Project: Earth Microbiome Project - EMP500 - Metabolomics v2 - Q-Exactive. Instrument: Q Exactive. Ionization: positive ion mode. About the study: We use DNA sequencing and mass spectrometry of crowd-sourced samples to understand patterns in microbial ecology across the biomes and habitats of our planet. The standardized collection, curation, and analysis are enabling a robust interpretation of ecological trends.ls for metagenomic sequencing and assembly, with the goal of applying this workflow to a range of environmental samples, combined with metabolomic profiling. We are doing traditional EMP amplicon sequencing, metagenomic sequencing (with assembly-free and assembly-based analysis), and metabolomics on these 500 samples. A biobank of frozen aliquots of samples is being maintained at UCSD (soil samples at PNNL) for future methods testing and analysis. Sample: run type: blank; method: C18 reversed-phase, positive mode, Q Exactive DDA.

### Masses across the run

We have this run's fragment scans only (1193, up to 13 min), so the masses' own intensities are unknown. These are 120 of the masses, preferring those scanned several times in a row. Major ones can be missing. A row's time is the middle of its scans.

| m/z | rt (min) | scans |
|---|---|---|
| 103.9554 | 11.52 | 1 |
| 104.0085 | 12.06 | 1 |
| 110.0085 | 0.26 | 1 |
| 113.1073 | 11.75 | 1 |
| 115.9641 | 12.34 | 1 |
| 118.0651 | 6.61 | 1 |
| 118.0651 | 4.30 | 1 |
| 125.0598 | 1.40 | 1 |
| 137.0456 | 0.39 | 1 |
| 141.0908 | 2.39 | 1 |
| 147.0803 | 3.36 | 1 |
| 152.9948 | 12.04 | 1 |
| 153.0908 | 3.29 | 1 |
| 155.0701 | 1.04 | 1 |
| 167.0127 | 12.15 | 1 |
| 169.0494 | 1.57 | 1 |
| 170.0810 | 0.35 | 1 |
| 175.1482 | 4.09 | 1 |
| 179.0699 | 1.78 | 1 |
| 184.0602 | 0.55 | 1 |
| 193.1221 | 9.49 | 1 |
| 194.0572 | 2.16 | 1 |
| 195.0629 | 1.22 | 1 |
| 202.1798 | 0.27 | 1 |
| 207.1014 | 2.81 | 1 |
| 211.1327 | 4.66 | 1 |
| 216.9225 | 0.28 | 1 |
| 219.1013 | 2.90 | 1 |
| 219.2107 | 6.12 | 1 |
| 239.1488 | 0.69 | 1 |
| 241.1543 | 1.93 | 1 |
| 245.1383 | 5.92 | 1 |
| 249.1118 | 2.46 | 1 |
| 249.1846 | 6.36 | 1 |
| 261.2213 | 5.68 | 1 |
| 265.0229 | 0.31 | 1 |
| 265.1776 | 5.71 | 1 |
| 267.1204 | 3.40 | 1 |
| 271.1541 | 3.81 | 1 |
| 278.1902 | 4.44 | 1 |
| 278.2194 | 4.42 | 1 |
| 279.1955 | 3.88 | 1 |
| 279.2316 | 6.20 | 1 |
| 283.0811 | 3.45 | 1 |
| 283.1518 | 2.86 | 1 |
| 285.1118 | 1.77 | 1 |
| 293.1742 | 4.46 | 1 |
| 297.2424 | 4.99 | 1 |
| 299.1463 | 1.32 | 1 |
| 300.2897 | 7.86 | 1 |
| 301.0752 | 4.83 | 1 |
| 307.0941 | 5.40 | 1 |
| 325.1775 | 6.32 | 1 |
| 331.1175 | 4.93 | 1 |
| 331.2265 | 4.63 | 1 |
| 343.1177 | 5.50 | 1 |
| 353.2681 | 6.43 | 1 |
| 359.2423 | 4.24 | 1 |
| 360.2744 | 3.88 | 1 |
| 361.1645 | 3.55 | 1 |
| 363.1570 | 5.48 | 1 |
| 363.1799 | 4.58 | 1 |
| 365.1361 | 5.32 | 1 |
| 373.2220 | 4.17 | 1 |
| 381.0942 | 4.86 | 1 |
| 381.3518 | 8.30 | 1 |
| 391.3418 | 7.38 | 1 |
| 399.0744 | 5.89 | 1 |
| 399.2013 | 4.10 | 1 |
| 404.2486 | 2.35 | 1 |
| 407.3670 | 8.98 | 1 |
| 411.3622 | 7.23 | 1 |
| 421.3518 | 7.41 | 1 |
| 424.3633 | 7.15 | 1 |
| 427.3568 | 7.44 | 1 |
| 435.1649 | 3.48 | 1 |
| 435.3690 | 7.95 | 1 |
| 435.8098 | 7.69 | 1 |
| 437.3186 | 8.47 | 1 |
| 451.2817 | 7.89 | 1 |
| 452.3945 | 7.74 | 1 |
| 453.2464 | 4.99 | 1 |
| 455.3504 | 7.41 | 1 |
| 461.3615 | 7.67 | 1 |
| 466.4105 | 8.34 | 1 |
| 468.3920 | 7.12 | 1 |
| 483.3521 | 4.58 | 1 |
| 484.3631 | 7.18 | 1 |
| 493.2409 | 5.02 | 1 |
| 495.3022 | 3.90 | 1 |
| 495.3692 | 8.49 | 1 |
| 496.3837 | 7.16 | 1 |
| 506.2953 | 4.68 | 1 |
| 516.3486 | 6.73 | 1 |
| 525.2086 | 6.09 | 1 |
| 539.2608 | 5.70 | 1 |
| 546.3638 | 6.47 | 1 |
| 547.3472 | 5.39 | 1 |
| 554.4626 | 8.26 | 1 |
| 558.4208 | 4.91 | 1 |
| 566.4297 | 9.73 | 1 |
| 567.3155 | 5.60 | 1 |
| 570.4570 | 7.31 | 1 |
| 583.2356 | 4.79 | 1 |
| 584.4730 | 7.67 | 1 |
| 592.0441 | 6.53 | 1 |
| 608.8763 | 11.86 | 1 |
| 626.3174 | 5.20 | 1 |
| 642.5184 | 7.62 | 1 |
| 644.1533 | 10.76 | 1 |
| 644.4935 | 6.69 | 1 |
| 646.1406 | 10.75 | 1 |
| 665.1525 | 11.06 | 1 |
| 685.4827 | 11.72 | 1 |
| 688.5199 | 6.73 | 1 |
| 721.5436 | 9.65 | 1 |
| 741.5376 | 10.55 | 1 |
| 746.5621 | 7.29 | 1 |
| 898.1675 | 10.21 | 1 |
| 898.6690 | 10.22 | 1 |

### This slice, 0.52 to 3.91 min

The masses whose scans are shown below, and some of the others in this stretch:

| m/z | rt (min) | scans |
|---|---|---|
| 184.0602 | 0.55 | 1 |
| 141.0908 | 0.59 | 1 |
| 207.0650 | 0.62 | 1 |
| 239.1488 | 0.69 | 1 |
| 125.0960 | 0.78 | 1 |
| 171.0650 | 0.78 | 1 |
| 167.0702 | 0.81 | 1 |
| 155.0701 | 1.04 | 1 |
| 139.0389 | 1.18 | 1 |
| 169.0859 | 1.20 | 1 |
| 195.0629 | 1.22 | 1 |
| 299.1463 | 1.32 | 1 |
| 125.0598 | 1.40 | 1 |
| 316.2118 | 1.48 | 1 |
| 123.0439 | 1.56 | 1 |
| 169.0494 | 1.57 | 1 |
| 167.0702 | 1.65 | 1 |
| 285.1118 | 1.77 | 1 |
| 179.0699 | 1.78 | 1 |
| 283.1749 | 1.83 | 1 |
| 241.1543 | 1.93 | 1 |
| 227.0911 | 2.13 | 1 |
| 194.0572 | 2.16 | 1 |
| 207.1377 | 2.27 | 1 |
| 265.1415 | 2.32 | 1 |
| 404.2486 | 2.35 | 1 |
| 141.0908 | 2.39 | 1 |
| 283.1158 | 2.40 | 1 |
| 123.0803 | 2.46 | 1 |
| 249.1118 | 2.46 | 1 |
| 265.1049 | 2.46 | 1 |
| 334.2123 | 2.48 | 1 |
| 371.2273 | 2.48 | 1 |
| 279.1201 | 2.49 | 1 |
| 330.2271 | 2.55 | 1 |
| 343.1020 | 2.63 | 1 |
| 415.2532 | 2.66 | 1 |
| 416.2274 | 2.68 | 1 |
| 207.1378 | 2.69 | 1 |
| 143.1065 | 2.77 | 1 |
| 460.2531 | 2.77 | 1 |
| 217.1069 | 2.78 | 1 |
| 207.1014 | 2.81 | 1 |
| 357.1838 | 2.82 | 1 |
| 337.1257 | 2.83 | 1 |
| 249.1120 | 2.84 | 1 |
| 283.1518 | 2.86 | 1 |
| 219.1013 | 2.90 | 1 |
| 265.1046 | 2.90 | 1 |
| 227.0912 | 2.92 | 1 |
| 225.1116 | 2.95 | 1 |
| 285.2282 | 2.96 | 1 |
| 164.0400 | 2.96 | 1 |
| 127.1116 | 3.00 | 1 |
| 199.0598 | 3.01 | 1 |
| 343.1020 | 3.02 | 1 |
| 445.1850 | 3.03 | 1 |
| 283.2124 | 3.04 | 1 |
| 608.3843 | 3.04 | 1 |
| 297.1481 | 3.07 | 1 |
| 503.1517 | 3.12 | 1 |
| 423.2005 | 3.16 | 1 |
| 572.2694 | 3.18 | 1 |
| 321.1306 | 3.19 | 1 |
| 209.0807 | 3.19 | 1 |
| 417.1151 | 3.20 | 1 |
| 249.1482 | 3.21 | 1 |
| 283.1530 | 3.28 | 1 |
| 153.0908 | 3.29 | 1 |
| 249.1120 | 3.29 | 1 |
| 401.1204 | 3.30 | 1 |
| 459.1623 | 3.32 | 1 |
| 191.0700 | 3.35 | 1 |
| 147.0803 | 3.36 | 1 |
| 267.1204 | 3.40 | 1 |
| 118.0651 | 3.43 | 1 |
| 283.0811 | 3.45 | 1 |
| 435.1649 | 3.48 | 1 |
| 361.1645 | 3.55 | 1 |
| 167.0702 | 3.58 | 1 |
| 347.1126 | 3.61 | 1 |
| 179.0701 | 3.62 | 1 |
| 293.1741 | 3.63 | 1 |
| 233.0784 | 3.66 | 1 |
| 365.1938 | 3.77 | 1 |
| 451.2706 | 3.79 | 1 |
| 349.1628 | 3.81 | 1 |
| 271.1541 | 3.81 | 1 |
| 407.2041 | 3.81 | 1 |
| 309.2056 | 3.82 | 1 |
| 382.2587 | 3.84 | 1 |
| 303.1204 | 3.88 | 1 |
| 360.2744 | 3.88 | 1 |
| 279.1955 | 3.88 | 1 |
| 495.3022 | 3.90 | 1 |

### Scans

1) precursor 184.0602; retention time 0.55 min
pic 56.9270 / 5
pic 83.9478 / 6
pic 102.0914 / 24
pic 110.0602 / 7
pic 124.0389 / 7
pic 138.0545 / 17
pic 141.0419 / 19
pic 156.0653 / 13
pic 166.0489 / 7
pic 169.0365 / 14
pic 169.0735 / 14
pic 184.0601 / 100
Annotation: C8H10NO4+; most likely C8H9NO4 as [M+H]+. No structure assigned.
Chance of each structure for C8H9NO4 [M+H]+: 0.11 3,5-dioxo-1,2,6,7-tetrahydropyrrolizine-8-carboxylic acid, O=C1CCC2(C(=O)O)CCC(=O)N12; 0.08 2-(4-hydroxy-3-methyl-6-oxo-1H-pyridin-2-yl)acetic acid, Cc1c(O)cc(O)nc1CC(=O)O; 0.07 N-(2,4-dihydroxy-3-methoxyphenyl)formamide, COc1c(O)ccc(NC=O)c1O; 0.74 something else
Fragment ions: 110.0602 = C6H8NO+ (loss of C2H2O3); 124.0389 = C6H6NO2+ (loss of C2H4O2); 138.0545 = C7H8NO2+ (loss of CH2O2); 141.0419 = C6H7NO3+•; 156.0653 = C7H10NO3+ (loss of CO); 166.0489 = C8H8NO3+ (loss of H2O); 169.0365 = C7H7NO4+•; 184.0601 = C8H10NO4+ precursor

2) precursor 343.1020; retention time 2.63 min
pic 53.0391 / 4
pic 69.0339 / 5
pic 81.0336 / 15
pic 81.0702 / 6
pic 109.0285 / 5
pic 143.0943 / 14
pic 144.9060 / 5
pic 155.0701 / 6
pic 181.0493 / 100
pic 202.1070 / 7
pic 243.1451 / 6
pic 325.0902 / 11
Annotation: Tentatively COc1cc(C(=O)OCC2OC(O)C(O)C(O)C2O)cc(OC)c1O or a related isomer (C15H20O10, [M+H-H2O]+).
Chance of each structure for C15H20O10 [M+H-H2O]+: 0.37 COc1cc(C(=O)OCC2OC(O)C(O)C(O)C2O)cc(OC)c1O; 0.04 Benzoic acid + 1O, 2MeO, O-Hex, COc1cc(C(=O)OC2OC(CO)C(O)C(O)C2O)cc(OC)c1O; 0.59 something else
Fragment ions: 69.0339 = C4H5O+; 81.0336 = C5H5O+; 81.0702 = C6H9+; 109.0285 = C6H5O2+; 155.0701 = C8H11O3+ (loss of C7H8O6); 181.0493 = C9H9O4+ (loss of C6H10O5)

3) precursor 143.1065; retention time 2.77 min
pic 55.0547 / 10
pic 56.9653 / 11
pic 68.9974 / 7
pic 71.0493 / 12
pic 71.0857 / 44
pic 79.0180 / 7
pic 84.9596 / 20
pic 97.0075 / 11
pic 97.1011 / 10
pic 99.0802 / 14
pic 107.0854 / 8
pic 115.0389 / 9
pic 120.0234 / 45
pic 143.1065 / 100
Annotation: Ion formula C8H15O2+; adduct and structure open.
Fragment ions: 55.0547 = C4H7+ (loss of C4H8O2); 71.0493 = C4H7O+ (loss of C4H8O); 71.0857 = C5H11+ (loss of C3H4O2); 97.1011 = C7H13+ (loss of CH2O2); 99.0802 = C6H11O+ (loss of C2H4O); 107.0854 = C8H11+ (loss of 2 H2O); 143.1065 = C8H15O2+ precursor

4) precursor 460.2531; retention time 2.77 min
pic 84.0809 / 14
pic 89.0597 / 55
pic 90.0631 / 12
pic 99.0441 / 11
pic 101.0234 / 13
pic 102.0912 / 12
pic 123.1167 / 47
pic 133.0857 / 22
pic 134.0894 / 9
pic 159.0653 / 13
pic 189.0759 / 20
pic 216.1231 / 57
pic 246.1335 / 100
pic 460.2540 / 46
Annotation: C22H38NO9+; most likely C22H37NO9 as [M+H]+. No structure assigned.
Chance of each structure for C22H37NO9 [M+H]+: 0.20 COC(=O)CCC(=O)OC1CC(C)(C)N(CCOC(=O)CCC(=O)OCCO)C(C)(C)C1 (in silico); 0.80 something else
Fragment ions: 84.0809 = C5H10N+; 89.0597 = C4H9O2+; 99.0441 = C5H7O2+; 101.0234 = C4H5O3+; 102.0912 = C5H12NO+; 123.1167 = C9H15+; 133.0857 = C6H13O3+; 159.0653 = C7H11O4+; 189.0759 = C8H13O5+; 216.1231 = C10H18NO4+; 246.1335 = C11H20NO5+; 460.2540 = C22H38NO9+ precursor

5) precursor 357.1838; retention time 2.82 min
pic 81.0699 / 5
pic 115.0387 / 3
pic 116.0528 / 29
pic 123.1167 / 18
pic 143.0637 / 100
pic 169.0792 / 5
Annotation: Best ion formula, uncertain: C17H29N2O4S+. Another ion of the same compound would help confirm this.
Fragment ions: 81.0699 = C6H9+; 116.0528 = C5H10NS+; 123.1167 = C9H15+; 143.0637 = C6H11N2S+; 169.0792 = C8H13N2S+ (loss of C9H16O4)

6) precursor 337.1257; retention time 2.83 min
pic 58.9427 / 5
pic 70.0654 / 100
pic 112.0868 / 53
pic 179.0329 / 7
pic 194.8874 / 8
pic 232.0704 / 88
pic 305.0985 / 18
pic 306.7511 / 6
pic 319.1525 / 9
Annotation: Neutral losses: CH4O to 305.0985. Fragments with one fitting formula: 112.0868 C5H10N3+, 70.0654 C4H8N+. Often a marker: 70.0654 (proline immonium); isomers are possible. Tentative formulas, best first: C13H17N6O5+ 0.23. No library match.

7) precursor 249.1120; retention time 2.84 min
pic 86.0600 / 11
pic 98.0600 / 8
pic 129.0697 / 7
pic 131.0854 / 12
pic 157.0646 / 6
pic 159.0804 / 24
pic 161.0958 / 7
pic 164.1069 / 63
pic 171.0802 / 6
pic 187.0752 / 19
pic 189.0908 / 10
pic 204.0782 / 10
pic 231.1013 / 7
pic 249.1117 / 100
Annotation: Ion formula C14H17O4+; adduct and structure open. This scan alone may not settle the call.
Fragment ions: 129.0697 = C10H9+ (loss of C4H8O4); 131.0854 = C10H11+ (loss of C4H6O4); 157.0646 = C11H9O+ (loss of C3H8O3); 159.0804 = C11H11O+ (loss of C3H6O3); 161.0958 = C11H13O+ (loss of C3H4O3); 171.0802 = C12H11O+ (loss of C2H6O3); 187.0752 = C12H11O2+ (loss of C2H6O2); 189.0908 = C12H13O2+ (loss of C2H4O2); 204.0782 = C12H12O3+•; 231.1013 = C14H15O3+ (loss of H2O); 249.1117 = C14H17O4+ precursor

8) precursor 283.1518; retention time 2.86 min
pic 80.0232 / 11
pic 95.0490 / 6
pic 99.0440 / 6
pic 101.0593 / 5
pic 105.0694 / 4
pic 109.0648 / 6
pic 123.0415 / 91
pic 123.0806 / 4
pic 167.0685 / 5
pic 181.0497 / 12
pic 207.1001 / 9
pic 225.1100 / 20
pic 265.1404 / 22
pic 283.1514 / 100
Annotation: Best ion formula, uncertain: C13H24NaO5+. This scan alone may not settle the call.
Fragment ions: 95.0490 = C6H7O+; 99.0440 = C5H7O2+ (loss of C8H17NaO3); 101.0593 = C5H9O2+ (loss of C8H15NaO3); 105.0694 = C8H9+; 109.0648 = C7H9O+; 123.0415 = C5H8NaO2+ (loss of C8H16O3); 123.0806 = C8H11O+; 167.0685 = C7H12NaO3+ (loss of C6H12O2); 225.1100 = C10H18NaO4+ (loss of C3H6O); 265.1404 = C13H22NaO4+ (loss of H2O); 283.1514 = C13H24NaO5+ precursor

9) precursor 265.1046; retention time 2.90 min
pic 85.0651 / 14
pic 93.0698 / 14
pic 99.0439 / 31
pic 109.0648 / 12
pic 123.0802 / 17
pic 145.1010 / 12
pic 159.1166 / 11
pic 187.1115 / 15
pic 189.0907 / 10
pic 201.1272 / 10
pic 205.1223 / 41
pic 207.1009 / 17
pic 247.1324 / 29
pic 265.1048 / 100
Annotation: C12H18NaO5+; most likely C12H18O5 as [M+Na]+. No structure assigned.
Fragment ions: 85.0651 = C5H9O+ (loss of C7H9NaO4); 93.0698 = C7H9+ (loss of C5H9NaO5); 99.0439 = C5H7O2+ (loss of C7H11NaO3); 109.0648 = C7H9O+ (loss of C5H9NaO4); 123.0802 = C8H11O+ (loss of C4H7NaO4); 145.1010 = C11H13+; 189.0907 = C12H13O2+; 207.1009 = C12H15O3+; 265.1048 = C12H18NaO5+ precursor

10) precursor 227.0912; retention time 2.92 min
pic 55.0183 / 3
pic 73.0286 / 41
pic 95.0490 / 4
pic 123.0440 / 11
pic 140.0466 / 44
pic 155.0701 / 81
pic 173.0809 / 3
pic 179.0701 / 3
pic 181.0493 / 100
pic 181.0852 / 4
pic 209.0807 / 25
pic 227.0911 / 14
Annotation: Tentatively COc1cc(C(=O)CCO)cc(OC)c1O or a related isomer (C11H14O5, [M+H]+). Likely class: Organooxygen compounds.
Chance of each structure for C11H14O5 [M+H]+: 0.43 COc1cc(C(=O)CCO)cc(OC)c1O; 0.57 something else
Fragment ions: 73.0286 = C3H5O2+ (loss of C8H10O3); 123.0440 = C7H7O2+ (loss of C4H8O3); 140.0466 = C7H8O3+•; 155.0701 = C8H11O3+ (loss of C3H4O2); 181.0493 = C9H9O4+ (loss of C2H6O); 181.0852 = C10H13O3+ (loss of CH2O2); 209.0807 = C11H13O4+ (loss of H2O); 227.0911 = C11H15O5+ precursor

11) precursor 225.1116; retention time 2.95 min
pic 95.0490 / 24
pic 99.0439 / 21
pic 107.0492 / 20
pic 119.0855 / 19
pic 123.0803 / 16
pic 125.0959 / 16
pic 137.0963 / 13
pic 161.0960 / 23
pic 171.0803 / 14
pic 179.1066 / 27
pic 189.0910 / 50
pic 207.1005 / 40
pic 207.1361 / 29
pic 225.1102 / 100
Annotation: Neutral losses: H2O to 207.1005, 2 H2O to 189.0910, CH2O2 to 179.1066, CH2O2 + H2O to 161.0960. Fragments with one fitting formula: 137.0963 C9H13O+, 125.0959 C8H13O+, 123.0803 C8H11O+, 119.0855 C9H11+, 107.0492 C7H7O+, 99.0439 C5H7O2+, 95.0490 C6H7O+. No confident formula. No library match.

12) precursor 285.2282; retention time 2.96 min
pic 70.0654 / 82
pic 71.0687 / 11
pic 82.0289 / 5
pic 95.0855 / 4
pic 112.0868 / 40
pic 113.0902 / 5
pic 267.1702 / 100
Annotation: Fragments with one fitting formula: 112.0868 C5H10N3+, 70.0654 C4H8N+. Often a marker: 70.0654 (proline immonium); isomers are possible. No confident formula. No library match.

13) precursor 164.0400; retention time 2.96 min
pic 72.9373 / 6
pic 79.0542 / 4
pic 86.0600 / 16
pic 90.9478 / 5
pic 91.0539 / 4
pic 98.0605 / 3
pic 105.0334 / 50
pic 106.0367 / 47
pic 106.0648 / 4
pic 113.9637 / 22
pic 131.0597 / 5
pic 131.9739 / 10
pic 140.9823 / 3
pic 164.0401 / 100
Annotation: Fragments with one fitting formula: 98.0605 C5H8NO+, 91.0539 C7H7+. No confident formula. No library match.

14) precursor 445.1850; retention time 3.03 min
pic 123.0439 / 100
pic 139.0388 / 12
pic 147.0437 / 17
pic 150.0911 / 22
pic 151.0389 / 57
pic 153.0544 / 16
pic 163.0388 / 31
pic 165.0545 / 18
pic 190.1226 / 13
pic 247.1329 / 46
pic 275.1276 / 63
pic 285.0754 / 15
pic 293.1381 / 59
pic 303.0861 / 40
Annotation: C24H29O8+; most likely C24H28O8 as [M+H]+. No structure assigned. Likely class: Flavonoids.
Fragment ions: 123.0439 = C7H7O2+; 139.0388 = C7H7O3+; 147.0437 = C9H7O2+; 151.0389 = C8H7O3+; 153.0544 = C8H9O3+; 163.0388 = C9H7O3+; 165.0545 = C9H9O3+; 247.1329 = C15H19O3+ (loss of C9H10O5); 275.1276 = C16H19O4+ (loss of C8H10O4); 285.0754 = C16H13O5+ (loss of C8H16O3); 293.1381 = C16H21O5+ (loss of C8H8O3); 303.0861 = C16H15O6+ (loss of C8H14O2)

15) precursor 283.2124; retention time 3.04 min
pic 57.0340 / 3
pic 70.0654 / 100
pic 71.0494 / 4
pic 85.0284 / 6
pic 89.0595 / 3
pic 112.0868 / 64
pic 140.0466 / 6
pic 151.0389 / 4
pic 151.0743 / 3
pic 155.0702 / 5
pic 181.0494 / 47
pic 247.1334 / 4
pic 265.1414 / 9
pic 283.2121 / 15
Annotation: Fragments with one fitting formula: 112.0868 C5H10N3+, 70.0654 C4H8N+. Often a marker: 70.0654 (proline immonium); isomers are possible. No confident formula. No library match.

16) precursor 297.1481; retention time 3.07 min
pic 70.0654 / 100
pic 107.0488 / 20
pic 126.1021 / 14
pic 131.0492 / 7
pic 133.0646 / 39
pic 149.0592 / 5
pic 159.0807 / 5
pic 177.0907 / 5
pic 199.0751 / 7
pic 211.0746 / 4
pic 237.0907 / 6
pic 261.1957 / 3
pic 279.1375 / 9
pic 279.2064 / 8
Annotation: Fragments with one fitting formula: 126.1021 C6H12N3+, 107.0488 C7H7O+, 70.0654 C4H8N+. Often a marker: 70.0654 (proline immonium); isomers are possible. No confident formula. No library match.

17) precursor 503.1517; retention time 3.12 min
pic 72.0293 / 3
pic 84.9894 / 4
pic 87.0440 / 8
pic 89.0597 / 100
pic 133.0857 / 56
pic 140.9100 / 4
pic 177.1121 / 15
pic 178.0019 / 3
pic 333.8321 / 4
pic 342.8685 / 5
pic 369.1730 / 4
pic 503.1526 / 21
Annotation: Tentative formulas, best first: C23H28NaO11+ 0.83. If right, neutral C23H28O11, [M+Na]+. Under C23H28NaO11+: fragment formulas: 177.1121 C8H17O4+, 133.0857 C6H13O3+, 89.0597 C4H9O2+, 87.0440 C4H7O2+. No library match.

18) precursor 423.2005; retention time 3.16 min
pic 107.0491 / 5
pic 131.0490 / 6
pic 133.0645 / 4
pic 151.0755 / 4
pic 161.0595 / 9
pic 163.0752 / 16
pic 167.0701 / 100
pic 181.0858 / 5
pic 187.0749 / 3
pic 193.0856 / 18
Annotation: [M+H]+ of C22H30O8; best candidate, uncertain: 5,5'-Dimethoxysecoisolariciresinol, COc1cc(CC(CO)C(CO)Cc2cc(OC)c(O)c(OC)c2)cc(OC)c1O. Likely class: Dibenzylbutane lignans.
Chance of each structure for C22H30O8 [M+H]+: 0.56 5,5'-Dimethoxysecoisolariciresinol, COc1cc(CC(CO)C(CO)Cc2cc(OC)c(O)c(OC)c2)cc(OC)c1O; 0.04 COc1cc(CC(O)C(O)CC(O)CCc2cc(OC)c(O)c(OC)c2)ccc1O; 0.40 something else
Fragment ions: 107.0491 = C7H7O+; 131.0490 = C9H7O+; 151.0755 = C9H11O2+; 161.0595 = C10H9O2+; 163.0752 = C10H11O2+; 167.0701 = C9H11O3+; 181.0858 = C10H13O3+; 193.0856 = C11H13O3+

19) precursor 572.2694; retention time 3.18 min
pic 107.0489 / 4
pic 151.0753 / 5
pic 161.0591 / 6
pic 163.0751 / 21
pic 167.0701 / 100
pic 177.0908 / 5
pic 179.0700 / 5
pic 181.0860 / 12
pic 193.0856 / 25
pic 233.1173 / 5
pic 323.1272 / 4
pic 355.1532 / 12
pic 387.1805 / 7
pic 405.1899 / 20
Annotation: Tentatively Ssioriside, COc1cc(CC(CO)C(COC2OCC(O)C(O)C2O)Cc2cc(OC)c(O)c(OC)c2)cc(OC)c1O or a related isomer (C27H38O12, [M+NH4]+). Likely class: Lignan glycosides.
Fragment ions: 151.0753 = C9H11O2+; 161.0591 = C10H9O2+; 163.0751 = C10H11O2+; 167.0701 = C9H11O3+; 177.0908 = C11H13O2+; 179.0700 = C10H11O3+; 181.0860 = C10H13O3+; 193.0856 = C11H13O3+; 233.1173 = C14H17O3+; 405.1899 = C22H29O7+ (loss of C5H13NO5)

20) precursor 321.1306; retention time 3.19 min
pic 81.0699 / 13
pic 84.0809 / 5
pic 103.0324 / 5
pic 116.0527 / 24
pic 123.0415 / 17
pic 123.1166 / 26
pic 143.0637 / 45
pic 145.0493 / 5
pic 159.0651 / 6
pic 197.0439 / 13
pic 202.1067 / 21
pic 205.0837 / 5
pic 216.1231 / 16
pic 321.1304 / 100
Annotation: Fragments with one fitting formula: 159.0651 C7H11O4+, 145.0493 C6H9O4+, 123.1166 C9H15+, 84.0809 C5H10N+, 81.0699 C6H9+. No confident formula. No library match.

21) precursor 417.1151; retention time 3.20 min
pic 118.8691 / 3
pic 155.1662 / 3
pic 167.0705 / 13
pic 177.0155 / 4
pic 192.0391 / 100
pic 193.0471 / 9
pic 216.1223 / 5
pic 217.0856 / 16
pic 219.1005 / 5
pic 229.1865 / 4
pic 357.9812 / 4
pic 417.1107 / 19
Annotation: Best ion formula, uncertain: C19H22NaO9+.
Fragment ions: 167.0705 = C9H11O3+; 192.0391 = C8H9NaO4+•; 193.0471 = C8H10NaO4+; 217.0856 = C13H13O3+; 219.1005 = C13H15O3+ (loss of C6H7NaO6); 417.1107 = C19H22NaO9+ precursor

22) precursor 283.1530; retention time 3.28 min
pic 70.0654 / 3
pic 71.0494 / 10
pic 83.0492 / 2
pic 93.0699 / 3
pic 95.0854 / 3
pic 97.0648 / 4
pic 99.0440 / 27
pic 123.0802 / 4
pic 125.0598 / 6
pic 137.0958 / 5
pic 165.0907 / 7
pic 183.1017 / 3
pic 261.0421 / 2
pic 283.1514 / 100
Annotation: Neutral losses: C6H10O4 to 137.0958. Fragments with one fitting formula: 137.0958 C9H13O+, 125.0598 C7H9O2+, 123.0802 C8H11O+, 99.0440 C5H7O2+, 97.0648 C6H9O+, 95.0854 C7H11+, 93.0699 C7H9+, 83.0492 C5H7O+, 71.0494 C4H7O+, 70.0654 C4H8N+. No confident formula. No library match.

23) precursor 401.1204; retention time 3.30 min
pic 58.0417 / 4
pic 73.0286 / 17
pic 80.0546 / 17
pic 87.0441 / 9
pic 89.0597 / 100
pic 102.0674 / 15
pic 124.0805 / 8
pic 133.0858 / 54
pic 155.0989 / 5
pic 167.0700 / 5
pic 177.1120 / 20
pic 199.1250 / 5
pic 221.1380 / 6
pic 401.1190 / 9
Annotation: C19H22NaO8+; most likely C19H22O8 as [M+Na]+. No structure assigned. This scan alone may not settle the call.
Fragment ions: 73.0286 = C3H5O2+; 87.0441 = C4H7O2+; 89.0597 = C4H9O2+; 133.0858 = C6H13O3+; 167.0700 = C9H11O3+; 177.1120 = C8H17O4+; 401.1190 = C19H22NaO8+ precursor

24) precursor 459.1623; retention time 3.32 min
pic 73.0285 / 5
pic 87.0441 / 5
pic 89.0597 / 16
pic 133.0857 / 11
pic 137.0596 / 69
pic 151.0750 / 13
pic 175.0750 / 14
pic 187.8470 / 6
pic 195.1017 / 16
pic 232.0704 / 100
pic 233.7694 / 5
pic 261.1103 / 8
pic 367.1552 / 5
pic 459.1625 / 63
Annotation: C22H28NaO9+; most likely C22H28O9 as [M+Na]+. No structure assigned.
Chance of each structure for C22H28O9 [M+Na]+: 0.52 COc1cc(C(O)C(CO)Oc2c(OC)cc(C=CCO)cc2OC)cc(OC)c1O; 0.48 something else
Fragment ions: 73.0285 = C3H5O2+; 87.0441 = C4H7O2+; 89.0597 = C4H9O2+; 133.0857 = C6H13O3+; 137.0596 = C8H9O2+; 151.0750 = C9H11O2+; 175.0750 = C11H11O2+; 195.1017 = C11H15O3+; 232.0704 = C11H13NaO4+•; 261.1103 = C13H18NaO4+ (loss of C9H10O5); 459.1625 = C22H28NaO9+ precursor

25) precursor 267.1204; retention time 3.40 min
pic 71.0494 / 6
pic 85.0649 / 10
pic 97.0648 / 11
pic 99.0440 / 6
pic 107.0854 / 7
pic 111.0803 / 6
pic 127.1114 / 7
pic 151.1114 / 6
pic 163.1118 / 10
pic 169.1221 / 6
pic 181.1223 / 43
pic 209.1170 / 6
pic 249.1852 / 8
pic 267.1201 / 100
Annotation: C12H20NaO5+; most likely C12H20O5 as [M+Na]+. No structure assigned. This scan alone may not settle the call.
Fragment ions: 71.0494 = C4H7O+ (loss of C8H13NaO4); 85.0649 = C5H9O+ (loss of C7H11NaO4); 97.0648 = C6H9O+ (loss of C6H11NaO4); 99.0440 = C5H7O2+ (loss of C7H13NaO3); 107.0854 = C8H11+ (loss of C4H9NaO5); 111.0803 = C7H11O+ (loss of C5H9NaO4); 127.1114 = C8H15O+ (loss of C4H5NaO4); 151.1114 = C10H15O+ (loss of C2H5NaO4); 163.1118 = C11H15O+; 169.1221 = C10H17O2+ (loss of C2H3NaO3); 181.1223 = C11H17O2+ (loss of CH3NaO3); 209.1170 = C12H17O3+; 267.1201 = C12H20NaO5+ precursor

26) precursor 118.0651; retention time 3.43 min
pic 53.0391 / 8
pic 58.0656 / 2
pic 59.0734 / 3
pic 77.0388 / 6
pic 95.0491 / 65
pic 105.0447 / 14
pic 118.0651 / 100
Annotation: Best ion formula, uncertain: C8H8N+.

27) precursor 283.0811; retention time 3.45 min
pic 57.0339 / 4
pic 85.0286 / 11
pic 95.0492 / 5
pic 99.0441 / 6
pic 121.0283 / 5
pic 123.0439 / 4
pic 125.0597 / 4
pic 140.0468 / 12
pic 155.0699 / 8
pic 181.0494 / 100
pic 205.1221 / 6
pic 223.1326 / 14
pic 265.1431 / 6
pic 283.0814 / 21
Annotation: C13H15O7+; most likely C13H14O7 as [M+H]+. No structure assigned. Likely class: Benzene and substituted derivatives.
Chance of each structure for C13H14O7 [M+H]+: 0.19 COc1cc(C(=O)OC2COC(=O)C2)cc(OC)c1O (in silico); 0.81 something else
Fragment ions: 57.0339 = C3H5O+; 85.0286 = C4H5O2+ (loss of C9H10O5); 95.0492 = C6H7O+ (loss of C7H8O6); 99.0441 = C5H7O2+ (loss of C8H8O5); 121.0283 = C7H5O2+ (loss of C6H10O5); 125.0597 = C7H9O2+ (loss of C6H6O5); 140.0468 = C7H8O3+•; 155.0699 = C8H11O3+ (loss of C5H4O4); 181.0494 = C9H9O4+ (loss of C4H6O3); 283.0814 = C13H15O7+ precursor

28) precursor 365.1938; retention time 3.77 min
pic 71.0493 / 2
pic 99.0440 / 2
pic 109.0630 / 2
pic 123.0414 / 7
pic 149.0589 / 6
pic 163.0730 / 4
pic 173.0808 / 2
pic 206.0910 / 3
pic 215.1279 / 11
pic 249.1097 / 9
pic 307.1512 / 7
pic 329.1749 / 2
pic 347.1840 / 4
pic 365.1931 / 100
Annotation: Neutral losses: H2O to 347.1840. Fragments with one fitting formula: 173.0808 C8H13O4+, 99.0440 C5H7O2+, 71.0493 C4H7O+. No confident formula. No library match.

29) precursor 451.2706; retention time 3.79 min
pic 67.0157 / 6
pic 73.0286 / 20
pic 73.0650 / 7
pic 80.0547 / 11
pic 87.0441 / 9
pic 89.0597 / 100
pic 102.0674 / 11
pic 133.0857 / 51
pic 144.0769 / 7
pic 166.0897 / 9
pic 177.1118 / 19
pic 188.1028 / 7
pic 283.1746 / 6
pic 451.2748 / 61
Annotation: Fragments with one fitting formula: 144.0769 C5H10N3O2+, 133.0857 C6H13O3+, 89.0597 C4H9O2+, 87.0441 C4H7O2+, 73.0650 C4H9O+, 73.0286 C3H5O2+. Often a marker: 133.0857 (polyethylene glycol unit), 89.0597 (polyethylene glycol unit); isomers are possible. No confident formula. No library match.

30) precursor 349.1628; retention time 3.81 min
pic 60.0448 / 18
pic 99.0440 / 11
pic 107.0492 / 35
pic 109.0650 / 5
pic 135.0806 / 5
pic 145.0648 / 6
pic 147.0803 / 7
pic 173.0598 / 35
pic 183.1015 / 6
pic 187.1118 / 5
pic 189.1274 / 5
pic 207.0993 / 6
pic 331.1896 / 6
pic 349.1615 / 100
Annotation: Fragments with one fitting formula: 135.0806 C9H11O+, 109.0650 C7H9O+, 107.0492 C7H7O+, 99.0440 C5H7O2+, 60.0448 C2H6NO+. No confident formula. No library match.

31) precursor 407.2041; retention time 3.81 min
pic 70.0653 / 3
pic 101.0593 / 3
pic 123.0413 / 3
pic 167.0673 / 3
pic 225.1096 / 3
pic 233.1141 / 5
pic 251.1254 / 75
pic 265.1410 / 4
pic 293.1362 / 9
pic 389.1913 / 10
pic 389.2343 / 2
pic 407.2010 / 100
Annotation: No confident formula. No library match.

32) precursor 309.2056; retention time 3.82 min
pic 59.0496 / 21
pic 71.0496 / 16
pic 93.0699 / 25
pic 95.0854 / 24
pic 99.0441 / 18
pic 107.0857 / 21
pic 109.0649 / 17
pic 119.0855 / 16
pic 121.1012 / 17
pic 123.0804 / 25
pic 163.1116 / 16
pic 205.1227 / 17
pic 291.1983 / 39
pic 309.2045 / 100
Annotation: Fragments with one fitting formula: 163.1116 C11H15O+, 123.0804 C8H11O+, 121.1012 C9H13+, 119.0855 C9H11+, 109.0649 C7H9O+, 107.0857 C8H11+, 99.0441 C5H7O2+, 95.0854 C7H11+, 93.0699 C7H9+, 71.0496 C4H7O+, 59.0496 C3H7O+. No confident formula. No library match.

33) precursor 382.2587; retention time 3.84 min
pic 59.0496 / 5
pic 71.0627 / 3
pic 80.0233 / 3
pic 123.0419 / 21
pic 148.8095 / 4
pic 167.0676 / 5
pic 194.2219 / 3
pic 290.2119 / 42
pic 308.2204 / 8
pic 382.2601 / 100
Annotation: Ion formula C21H36NO5+; adduct and structure open. This scan alone may not settle the call.
Fragment ions: 59.0496 = C3H7O+; 290.2119 = C18H28NO2+ (loss of C3H8O3); 382.2601 = C21H36NO5+ precursor

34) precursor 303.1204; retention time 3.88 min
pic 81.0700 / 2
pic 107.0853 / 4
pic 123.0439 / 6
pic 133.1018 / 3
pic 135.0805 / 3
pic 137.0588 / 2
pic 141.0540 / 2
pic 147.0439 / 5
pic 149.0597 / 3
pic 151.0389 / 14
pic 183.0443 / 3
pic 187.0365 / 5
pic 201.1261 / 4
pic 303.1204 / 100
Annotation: C15H20NaO5+; most likely C15H20O5 as [M+Na]+. No structure assigned.
Fragment ions: 81.0700 = C6H9+; 107.0853 = C8H11+ (loss of C7H9NaO5); 123.0439 = C7H7O2+ (loss of C8H13NaO3); 133.1018 = C10H13+ (loss of C5H7NaO5); 135.0805 = C9H11O+ (loss of C6H9NaO4); 137.0588 = C8H9O2+ (loss of C7H11NaO3); 141.0540 = C7H9O3+ (loss of C8H11NaO2); 147.0439 = C9H7O2+ (loss of C6H13NaO3); 149.0597 = C9H9O2+ (loss of C6H11NaO3); 151.0389 = C8H7O3+ (loss of C7H13NaO2); 183.0443 = C12H7O2+; 187.0365 = C9H8NaO3+ (loss of C6H12O2); 303.1204 = C15H20NaO5+ precursor

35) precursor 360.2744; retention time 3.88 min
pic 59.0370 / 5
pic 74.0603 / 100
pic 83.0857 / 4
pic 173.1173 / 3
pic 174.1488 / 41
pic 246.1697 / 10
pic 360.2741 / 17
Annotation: Best ion formula, uncertain: C19H38NO5+. This scan alone may not settle the call.
Fragment ions: 74.0603 = C3H8NO+; 174.1488 = C9H20NO2+ (loss of C10H18O3); 246.1697 = C12H24NO4+ (loss of C7H14O); 360.2741 = C19H38NO5+ precursor

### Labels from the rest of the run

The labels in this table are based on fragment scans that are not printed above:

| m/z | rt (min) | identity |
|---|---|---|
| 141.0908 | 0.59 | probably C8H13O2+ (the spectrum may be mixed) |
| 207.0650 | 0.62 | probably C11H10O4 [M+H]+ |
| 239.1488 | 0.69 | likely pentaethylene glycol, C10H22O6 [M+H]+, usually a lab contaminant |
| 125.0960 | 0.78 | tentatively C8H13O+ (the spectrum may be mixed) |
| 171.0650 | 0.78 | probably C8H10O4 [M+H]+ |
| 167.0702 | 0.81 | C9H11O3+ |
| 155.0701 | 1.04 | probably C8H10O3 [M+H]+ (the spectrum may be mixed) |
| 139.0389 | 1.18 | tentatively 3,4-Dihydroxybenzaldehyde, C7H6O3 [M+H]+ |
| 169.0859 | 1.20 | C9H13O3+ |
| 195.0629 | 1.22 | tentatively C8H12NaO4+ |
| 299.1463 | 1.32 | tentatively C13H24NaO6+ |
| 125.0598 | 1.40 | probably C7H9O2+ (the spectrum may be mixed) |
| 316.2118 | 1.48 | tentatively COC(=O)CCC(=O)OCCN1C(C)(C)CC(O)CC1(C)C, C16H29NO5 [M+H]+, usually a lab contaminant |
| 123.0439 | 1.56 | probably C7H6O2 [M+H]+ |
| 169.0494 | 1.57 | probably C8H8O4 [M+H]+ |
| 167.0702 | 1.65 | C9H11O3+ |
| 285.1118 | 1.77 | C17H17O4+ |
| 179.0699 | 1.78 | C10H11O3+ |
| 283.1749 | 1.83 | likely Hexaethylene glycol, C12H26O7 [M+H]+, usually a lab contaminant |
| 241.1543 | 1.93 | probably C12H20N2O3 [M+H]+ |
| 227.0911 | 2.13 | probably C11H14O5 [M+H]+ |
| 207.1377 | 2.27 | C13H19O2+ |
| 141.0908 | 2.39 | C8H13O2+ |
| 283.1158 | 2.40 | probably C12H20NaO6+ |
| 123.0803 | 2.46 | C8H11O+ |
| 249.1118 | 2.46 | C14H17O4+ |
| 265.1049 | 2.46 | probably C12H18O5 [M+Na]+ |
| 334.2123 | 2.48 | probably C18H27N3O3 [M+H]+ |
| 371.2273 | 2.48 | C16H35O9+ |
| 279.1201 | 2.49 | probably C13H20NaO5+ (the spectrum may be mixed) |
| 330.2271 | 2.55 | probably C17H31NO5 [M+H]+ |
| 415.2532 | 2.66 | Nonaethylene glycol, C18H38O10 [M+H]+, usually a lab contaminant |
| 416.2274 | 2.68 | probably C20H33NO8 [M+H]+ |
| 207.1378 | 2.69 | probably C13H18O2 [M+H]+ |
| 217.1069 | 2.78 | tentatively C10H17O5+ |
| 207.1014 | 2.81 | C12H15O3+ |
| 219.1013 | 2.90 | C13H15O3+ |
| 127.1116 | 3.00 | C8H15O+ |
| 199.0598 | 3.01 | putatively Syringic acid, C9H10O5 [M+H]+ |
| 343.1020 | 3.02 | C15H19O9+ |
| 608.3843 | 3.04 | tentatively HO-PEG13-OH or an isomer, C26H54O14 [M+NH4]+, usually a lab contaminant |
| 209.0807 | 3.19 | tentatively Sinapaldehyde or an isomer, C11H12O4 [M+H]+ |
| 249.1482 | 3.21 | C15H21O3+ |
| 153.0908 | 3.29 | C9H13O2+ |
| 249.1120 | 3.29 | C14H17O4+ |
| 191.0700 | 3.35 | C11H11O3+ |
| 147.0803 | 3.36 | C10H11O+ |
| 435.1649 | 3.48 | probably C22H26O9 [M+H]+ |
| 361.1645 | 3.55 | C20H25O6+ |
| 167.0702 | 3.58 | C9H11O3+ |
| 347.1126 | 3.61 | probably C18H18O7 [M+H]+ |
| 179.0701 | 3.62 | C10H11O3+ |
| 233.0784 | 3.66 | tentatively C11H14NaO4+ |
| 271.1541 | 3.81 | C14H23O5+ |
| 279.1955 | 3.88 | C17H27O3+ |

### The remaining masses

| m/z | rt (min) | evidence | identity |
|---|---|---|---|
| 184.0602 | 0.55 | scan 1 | probably C8H9NO4 [M+H]+ |
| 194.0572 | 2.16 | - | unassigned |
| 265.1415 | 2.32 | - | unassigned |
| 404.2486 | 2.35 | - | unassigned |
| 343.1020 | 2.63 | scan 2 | tentatively COc1cc(C(=O)OCC2OC(O)C(O)C(O)C2O)cc(OC)c1O or an isomer, C15H20O10 [M+H-H2O]+ |
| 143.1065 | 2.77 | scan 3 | C8H15O2+ |
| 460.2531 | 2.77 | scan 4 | probably C22H37NO9 [M+H]+ |
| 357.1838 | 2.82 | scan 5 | tentatively C17H29N2O4S+ |
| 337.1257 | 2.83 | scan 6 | unassigned |
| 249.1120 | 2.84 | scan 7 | probably C14H17O4+ |
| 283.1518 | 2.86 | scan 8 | tentatively C13H24NaO5+ |
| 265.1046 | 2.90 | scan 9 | probably C12H18O5 [M+Na]+ |
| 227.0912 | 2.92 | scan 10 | tentatively COc1cc(C(=O)CCO)cc(OC)c1O or an isomer, C11H14O5 [M+H]+ |
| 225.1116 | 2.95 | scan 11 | unassigned |
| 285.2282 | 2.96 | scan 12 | unassigned |
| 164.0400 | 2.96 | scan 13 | unassigned |
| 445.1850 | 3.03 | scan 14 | probably C24H28O8 [M+H]+ |
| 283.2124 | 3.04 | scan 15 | unassigned |
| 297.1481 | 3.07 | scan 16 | unassigned |
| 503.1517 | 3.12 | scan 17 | unassigned |
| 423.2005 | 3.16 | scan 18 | tentatively 5,5'-Dimethoxysecoisolariciresinol, C22H30O8 [M+H]+ |
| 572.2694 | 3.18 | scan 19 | tentatively Ssioriside or an isomer, C27H38O12 [M+NH4]+ |
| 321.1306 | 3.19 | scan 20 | unassigned |
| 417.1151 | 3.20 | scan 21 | tentatively C19H22NaO9+ |
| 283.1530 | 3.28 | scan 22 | unassigned |
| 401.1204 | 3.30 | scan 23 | probably C19H22O8 [M+Na]+ |
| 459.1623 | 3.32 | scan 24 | probably C22H28O9 [M+Na]+ |
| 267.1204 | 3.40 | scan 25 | probably C12H20O5 [M+Na]+ |
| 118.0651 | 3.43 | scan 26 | tentatively C8H8N+ |
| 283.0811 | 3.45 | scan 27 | probably C13H14O7 [M+H]+ |
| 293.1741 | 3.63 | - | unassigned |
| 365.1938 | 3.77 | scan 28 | unassigned |
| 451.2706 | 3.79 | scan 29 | unassigned |
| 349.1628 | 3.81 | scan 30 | unassigned |
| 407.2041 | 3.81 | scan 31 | unassigned |
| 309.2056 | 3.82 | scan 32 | unassigned |
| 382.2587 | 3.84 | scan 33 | probably C21H36NO5+ |
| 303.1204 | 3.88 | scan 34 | probably C15H20O5 [M+Na]+ |
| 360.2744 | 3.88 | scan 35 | tentatively C19H38NO5+ |
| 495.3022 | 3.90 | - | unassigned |